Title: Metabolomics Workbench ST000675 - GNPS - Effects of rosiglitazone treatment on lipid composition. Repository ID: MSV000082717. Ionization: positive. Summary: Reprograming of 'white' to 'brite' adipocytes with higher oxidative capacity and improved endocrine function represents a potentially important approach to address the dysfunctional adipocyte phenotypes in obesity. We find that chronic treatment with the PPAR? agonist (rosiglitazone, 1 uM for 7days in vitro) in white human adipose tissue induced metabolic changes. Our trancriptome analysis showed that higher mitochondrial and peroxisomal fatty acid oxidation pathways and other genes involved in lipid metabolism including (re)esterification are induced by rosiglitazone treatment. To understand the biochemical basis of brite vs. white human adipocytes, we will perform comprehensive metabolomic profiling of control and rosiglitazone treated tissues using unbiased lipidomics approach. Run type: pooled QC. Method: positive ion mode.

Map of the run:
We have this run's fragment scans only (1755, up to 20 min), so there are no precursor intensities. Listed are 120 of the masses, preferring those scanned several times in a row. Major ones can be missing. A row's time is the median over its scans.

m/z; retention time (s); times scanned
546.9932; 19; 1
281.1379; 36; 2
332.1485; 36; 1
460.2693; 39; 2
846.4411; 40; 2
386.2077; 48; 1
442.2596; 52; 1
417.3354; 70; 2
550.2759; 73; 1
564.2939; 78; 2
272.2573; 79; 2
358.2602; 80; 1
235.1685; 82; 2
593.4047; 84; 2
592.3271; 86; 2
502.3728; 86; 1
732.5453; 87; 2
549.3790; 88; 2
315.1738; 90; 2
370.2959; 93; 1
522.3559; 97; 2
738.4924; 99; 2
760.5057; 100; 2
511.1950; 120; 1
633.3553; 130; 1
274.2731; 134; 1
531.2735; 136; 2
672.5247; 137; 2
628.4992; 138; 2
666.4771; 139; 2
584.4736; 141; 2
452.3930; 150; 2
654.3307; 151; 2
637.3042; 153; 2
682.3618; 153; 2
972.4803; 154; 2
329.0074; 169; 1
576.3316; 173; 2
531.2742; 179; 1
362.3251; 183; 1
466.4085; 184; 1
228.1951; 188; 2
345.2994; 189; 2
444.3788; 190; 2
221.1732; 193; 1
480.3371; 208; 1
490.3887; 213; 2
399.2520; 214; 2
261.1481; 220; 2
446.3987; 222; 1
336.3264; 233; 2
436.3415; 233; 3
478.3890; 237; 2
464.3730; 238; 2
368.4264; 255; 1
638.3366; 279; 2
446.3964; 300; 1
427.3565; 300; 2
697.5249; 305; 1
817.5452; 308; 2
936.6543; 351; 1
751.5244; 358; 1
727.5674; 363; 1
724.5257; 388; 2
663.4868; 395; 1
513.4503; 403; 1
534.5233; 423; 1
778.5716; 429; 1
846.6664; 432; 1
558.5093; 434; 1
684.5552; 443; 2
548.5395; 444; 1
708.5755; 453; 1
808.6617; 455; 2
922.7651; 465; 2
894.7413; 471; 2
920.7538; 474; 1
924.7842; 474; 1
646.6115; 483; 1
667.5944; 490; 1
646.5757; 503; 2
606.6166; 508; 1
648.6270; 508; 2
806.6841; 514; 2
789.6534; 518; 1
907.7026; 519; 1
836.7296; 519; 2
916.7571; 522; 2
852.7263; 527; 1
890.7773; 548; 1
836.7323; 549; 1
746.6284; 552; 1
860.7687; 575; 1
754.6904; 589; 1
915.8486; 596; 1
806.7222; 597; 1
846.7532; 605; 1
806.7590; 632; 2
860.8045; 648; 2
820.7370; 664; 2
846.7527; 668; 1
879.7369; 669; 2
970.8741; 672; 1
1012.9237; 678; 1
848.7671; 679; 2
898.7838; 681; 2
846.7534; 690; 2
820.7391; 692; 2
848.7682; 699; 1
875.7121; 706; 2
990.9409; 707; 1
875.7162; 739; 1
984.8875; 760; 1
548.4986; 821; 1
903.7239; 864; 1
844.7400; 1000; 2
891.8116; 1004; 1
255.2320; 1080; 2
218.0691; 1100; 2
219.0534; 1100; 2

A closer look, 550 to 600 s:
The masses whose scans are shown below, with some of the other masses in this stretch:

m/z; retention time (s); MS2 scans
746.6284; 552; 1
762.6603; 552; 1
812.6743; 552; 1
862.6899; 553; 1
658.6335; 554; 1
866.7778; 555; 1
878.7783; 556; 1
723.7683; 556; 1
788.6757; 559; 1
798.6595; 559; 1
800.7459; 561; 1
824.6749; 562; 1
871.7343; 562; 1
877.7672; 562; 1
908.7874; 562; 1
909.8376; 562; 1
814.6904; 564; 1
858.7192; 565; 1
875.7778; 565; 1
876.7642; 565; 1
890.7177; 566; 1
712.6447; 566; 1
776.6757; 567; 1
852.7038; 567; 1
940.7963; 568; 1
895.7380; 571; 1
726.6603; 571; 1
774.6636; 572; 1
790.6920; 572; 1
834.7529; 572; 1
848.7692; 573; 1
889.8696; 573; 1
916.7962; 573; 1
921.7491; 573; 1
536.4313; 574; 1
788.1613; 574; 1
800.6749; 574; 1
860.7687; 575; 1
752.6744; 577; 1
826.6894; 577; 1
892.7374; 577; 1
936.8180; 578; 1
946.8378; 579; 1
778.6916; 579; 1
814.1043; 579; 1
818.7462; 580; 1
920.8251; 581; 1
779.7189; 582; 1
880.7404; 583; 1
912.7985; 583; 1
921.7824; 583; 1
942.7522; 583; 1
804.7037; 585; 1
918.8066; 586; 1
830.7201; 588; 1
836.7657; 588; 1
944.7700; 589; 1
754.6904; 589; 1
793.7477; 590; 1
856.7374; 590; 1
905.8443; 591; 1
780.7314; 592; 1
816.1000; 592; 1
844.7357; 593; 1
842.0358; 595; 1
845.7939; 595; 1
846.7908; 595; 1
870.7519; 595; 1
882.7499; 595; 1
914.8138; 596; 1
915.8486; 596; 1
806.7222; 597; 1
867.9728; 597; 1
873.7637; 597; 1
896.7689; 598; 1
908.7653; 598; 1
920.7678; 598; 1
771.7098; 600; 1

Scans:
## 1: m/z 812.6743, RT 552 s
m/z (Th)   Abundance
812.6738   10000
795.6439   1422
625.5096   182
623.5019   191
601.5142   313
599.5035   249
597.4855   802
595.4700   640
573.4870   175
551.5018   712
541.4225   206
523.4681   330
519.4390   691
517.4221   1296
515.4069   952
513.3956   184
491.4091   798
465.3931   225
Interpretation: Ion formula C51H90NO6+; adduct and structure open. Estimated probability 0.96.

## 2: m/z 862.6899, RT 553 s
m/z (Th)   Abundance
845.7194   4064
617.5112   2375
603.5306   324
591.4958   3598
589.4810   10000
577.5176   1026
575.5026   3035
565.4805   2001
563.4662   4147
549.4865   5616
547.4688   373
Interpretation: Ion formula probably C55H92NO6+.

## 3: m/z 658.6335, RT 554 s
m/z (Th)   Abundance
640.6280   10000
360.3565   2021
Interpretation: Likely inorganic or metal-containing ion. Estimated probability 0.80.

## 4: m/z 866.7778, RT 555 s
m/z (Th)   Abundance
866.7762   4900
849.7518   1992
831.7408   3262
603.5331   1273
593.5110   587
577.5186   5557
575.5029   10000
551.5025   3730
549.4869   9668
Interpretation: Ion formula C53H104NO7+; adduct and structure open. Estimated probability 0.98. Likely class: Glycerolipids.

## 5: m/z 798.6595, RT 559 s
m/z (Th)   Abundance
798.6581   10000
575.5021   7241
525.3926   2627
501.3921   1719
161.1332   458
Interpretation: Ion formula probably C50H88NO6+.

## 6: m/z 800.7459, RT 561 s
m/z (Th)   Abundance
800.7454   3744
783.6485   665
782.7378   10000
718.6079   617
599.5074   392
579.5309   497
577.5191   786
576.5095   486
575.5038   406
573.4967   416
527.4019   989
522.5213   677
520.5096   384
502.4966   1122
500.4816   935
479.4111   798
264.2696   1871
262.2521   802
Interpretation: Likely formula C52H97NO4 ([M+H]+, ion C52H98NO4+). Estimated probability 0.84.
Ranked candidates for C52H97NO4 [M+H]+: CCCCCC=CCC=CCCCCCCCC(=O)OCC(NC(=O)CCCCCCCCCCCCCCC)C(O)C=CCCCCCCCCCCCCC (in silico), p=0.18; none of these, p=0.82

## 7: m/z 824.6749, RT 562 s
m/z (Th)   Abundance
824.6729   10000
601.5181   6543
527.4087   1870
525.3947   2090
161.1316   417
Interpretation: Ion formula probably C52H90NO6+.

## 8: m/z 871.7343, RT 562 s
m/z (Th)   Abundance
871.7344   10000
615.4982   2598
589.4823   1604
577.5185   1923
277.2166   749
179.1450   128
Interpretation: Ion formula probably C55H99O7+.

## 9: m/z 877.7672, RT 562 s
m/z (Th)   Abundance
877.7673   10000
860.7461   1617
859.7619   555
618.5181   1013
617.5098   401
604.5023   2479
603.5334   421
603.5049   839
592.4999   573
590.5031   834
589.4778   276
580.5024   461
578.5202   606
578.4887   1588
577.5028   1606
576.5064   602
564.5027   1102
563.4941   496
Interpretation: Ion formula probably C54H102NO7+. The selected precursor is its M+1 isotope peak. Estimated probability 0.79.

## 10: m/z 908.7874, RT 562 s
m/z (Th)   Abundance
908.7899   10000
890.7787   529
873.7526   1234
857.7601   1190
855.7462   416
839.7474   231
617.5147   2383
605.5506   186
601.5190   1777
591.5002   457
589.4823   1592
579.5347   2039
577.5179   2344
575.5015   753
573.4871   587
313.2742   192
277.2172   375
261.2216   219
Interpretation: Ion formula probably C55H106NO8+. Estimated probability 0.80. Likely class: Glycerolipids.

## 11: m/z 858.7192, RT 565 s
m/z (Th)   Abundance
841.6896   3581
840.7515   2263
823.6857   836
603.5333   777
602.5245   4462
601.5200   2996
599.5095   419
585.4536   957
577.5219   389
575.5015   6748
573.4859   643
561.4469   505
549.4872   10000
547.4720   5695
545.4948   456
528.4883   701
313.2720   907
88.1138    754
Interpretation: Ion formula probably C53H96NO7+. Estimated probability 0.70.

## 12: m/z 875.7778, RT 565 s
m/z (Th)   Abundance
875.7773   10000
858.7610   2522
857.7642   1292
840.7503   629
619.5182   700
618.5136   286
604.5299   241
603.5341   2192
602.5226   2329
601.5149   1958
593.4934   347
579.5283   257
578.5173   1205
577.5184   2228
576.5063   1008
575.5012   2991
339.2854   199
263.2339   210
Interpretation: Ion formula probably C54H103N2O6+. Estimated probability 0.70.

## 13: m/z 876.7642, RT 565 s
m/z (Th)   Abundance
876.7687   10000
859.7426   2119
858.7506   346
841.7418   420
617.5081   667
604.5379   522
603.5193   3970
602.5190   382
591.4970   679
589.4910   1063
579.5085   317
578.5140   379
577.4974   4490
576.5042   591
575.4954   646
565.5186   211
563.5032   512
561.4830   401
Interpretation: Ion formula C54H102NO7+; adduct and structure open. This scan alone may not settle the call. Estimated probability 0.92.

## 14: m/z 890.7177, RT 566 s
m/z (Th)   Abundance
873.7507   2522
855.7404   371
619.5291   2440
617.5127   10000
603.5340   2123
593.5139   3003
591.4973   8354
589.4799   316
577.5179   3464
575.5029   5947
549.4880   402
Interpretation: Ion formula probably C57H96NO6+.

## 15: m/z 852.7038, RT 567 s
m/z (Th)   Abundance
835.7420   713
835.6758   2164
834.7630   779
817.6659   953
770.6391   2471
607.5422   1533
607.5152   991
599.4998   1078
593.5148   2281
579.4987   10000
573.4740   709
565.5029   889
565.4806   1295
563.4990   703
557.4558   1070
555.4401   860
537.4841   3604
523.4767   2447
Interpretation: Ion formula probably C54H94NO6+. Estimated probability 0.79.

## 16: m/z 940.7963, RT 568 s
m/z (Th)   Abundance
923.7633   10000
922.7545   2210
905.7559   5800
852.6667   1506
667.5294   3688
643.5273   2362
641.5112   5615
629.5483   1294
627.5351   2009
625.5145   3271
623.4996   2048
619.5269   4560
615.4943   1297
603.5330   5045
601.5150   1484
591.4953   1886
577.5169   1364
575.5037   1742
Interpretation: Ion formula C59H106NO7+; adduct and structure open. This scan alone may not settle the call.

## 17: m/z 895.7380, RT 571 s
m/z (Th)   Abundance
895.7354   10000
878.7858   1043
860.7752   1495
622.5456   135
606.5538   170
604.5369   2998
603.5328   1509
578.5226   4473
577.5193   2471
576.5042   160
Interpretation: Ion formula probably C55H100NaO7+.

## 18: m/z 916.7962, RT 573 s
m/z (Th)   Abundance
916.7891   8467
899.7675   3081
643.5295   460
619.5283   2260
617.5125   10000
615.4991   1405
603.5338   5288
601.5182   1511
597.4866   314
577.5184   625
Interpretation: Tentative: TG 54:4;O (C57H102O7, [M+NH4]+).

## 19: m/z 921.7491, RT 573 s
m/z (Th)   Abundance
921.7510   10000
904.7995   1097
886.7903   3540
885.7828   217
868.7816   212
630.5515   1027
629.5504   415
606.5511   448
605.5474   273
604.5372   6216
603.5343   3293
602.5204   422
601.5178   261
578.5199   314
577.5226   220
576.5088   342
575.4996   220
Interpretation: Comes out with scan 18, and the two masses fit one molecule, C57H102O7, as [M+NH4]+ there and [M+Na]+ here. The ion is then C57H102NaO7+.

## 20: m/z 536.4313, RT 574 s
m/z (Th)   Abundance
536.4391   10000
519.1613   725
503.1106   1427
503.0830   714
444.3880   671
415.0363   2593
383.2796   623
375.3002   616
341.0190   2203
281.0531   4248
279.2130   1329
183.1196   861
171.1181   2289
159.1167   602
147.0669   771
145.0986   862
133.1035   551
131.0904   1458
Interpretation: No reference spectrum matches. No formula scored well. Fragments with one fitting formula: 171.1181 C13H15+, 159.1167 C12H15+.

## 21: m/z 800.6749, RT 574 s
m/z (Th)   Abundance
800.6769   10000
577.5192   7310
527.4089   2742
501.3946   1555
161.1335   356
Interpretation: Ion formula probably C50H90NO6+.

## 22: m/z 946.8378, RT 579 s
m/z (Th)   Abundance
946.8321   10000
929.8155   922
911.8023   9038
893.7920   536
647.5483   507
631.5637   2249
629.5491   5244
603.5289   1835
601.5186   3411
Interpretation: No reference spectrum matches. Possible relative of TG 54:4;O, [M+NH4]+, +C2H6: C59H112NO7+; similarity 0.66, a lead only. No formula scored well. Precursor loses NH3 to 929.8155, H2O + NH3 to 911.8023.

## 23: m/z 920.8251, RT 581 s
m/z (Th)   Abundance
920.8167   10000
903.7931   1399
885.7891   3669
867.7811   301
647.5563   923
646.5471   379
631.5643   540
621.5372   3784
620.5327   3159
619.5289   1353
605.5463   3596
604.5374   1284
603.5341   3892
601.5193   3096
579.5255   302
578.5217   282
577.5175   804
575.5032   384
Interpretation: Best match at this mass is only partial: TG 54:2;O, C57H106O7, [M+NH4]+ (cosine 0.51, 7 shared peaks). No formula scored well. Precursor loses H2O + NH3 to 885.7891.

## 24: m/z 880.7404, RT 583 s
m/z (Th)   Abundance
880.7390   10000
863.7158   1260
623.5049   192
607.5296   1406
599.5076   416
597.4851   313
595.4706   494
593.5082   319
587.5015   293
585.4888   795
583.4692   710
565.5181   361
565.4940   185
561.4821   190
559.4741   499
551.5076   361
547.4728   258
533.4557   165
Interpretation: Ion formula C56H98NO6+; adduct and structure open. Estimated probability 0.98. Likely class: Glycerolipids.

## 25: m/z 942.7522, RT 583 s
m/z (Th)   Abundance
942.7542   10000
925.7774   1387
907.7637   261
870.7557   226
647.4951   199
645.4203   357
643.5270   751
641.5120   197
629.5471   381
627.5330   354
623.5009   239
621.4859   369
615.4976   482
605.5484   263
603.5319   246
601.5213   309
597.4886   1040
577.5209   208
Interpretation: [M+NH4]+ of TG 58:11, C61H96O6 (rule-based lipid annotation).

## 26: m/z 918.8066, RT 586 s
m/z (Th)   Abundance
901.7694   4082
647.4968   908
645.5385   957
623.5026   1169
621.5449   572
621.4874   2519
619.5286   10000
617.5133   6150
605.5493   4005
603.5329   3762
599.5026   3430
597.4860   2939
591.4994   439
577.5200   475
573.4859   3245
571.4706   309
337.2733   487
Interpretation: Ion formula probably C57H108NO7+.

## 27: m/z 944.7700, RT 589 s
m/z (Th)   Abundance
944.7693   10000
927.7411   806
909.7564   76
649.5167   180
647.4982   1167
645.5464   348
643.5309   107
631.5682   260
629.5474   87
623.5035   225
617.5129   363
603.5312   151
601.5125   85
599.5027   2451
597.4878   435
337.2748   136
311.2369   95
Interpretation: Ion formula probably C61H102NO6+.

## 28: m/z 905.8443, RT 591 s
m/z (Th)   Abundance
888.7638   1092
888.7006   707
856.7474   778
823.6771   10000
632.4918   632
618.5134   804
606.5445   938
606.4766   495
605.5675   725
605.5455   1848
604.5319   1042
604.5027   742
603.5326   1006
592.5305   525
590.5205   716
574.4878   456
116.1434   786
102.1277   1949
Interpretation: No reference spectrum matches. No formula scored well. Fragments with one fitting formula: 116.1434 C7H18N+, 102.1277 C6H16N+.

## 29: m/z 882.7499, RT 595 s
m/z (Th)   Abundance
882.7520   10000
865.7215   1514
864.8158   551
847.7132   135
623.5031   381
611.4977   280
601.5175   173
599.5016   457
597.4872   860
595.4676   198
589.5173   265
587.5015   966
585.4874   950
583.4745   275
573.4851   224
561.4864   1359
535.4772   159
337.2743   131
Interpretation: Ion formula C56H100NO6+; adduct and structure open. Estimated probability 0.93. Likely class: Glycerolipids.

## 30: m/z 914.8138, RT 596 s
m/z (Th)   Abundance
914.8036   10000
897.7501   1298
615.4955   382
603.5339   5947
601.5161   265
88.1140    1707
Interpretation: Ion formula probably C58H108NO6+.

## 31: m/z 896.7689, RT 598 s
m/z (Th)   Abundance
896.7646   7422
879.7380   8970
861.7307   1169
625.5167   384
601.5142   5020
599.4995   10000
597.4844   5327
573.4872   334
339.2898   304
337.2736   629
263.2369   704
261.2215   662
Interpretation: Level 4: C57H102NO6+.

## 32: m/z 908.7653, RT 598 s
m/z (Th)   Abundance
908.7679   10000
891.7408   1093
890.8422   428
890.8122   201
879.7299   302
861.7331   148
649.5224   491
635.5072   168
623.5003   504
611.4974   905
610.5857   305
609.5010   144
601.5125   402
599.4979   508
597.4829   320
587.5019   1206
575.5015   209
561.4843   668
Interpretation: Ion formula probably C58H102NO6+. This scan alone may not settle the call.

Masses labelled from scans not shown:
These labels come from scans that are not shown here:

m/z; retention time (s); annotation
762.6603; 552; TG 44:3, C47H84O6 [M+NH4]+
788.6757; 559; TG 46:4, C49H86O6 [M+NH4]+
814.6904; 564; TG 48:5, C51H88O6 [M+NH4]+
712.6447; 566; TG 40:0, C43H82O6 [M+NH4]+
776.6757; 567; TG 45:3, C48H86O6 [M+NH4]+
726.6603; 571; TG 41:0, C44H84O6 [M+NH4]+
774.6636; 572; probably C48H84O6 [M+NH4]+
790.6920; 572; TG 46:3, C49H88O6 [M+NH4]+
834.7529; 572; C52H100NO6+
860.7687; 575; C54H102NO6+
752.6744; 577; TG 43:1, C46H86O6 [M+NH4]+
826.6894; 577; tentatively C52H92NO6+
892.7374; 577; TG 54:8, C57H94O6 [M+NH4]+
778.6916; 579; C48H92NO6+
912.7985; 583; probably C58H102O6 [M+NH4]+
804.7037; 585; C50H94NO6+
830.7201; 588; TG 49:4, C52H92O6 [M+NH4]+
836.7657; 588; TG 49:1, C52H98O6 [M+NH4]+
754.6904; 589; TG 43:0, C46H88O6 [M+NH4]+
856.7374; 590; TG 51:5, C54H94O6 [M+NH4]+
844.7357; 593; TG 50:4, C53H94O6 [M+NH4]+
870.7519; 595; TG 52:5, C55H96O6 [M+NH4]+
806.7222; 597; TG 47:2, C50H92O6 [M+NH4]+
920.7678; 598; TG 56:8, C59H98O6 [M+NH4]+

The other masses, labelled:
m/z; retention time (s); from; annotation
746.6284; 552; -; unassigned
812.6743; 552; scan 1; C51H90NO6+
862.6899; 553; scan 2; tentatively C55H92NO6+
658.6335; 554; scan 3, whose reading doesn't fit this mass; unassigned
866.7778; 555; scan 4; C53H104NO7+
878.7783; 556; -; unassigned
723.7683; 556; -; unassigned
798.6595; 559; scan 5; tentatively C50H88NO6+
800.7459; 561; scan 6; probably C52H97NO4 [M+H]+
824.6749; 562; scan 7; tentatively C52H90NO6+
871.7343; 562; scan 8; tentatively C55H99O7+
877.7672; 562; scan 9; perhaps an isotope peak of C54H102NO7+
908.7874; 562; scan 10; tentatively C55H106NO8+
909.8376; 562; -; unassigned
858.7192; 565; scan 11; tentatively C53H96NO7+
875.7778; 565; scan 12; tentatively C54H103N2O6+
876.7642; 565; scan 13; probably C54H102NO7+
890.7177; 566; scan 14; tentatively C57H96NO6+
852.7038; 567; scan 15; tentatively C54H94NO6+
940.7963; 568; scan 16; probably C59H106NO7+
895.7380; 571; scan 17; tentatively C55H100NaO7+
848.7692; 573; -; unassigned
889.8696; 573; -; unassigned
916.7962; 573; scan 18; tentatively TG 54:4;O or an isomer, C57H102O7 [M+NH4]+
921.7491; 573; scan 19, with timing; probably [M+Na]+ of the molecule that gives 916.7962 (tentatively TG 54:4;O or an isomer)
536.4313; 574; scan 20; unassigned
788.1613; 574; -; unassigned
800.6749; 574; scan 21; tentatively C50H90NO6+
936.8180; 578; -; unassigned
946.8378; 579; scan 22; unassigned
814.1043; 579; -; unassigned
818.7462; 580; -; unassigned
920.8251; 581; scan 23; unassigned
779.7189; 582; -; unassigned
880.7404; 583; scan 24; C56H98NO6+
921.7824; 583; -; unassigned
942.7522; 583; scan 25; TG 58:11, C61H96O6 [M+NH4]+
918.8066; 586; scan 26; tentatively C57H108NO7+
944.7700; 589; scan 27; tentatively C61H102NO6+
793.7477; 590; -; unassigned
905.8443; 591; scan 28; unassigned
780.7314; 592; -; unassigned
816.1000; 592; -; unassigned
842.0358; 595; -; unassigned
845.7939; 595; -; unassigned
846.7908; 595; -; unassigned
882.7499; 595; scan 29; C56H100NO6+
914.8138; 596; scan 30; tentatively C58H108NO6+
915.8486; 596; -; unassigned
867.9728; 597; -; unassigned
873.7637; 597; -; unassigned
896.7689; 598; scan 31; C57H102NO6+
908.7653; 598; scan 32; tentatively C58H102NO6+
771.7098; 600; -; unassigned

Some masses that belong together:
- At 573 s, 2 masses probably come from one molecule, tentatively TG 54:4;O or an isomer (C57H102O7): 916.7962 [M+NH4]+ and 921.7491 [M+Na]+.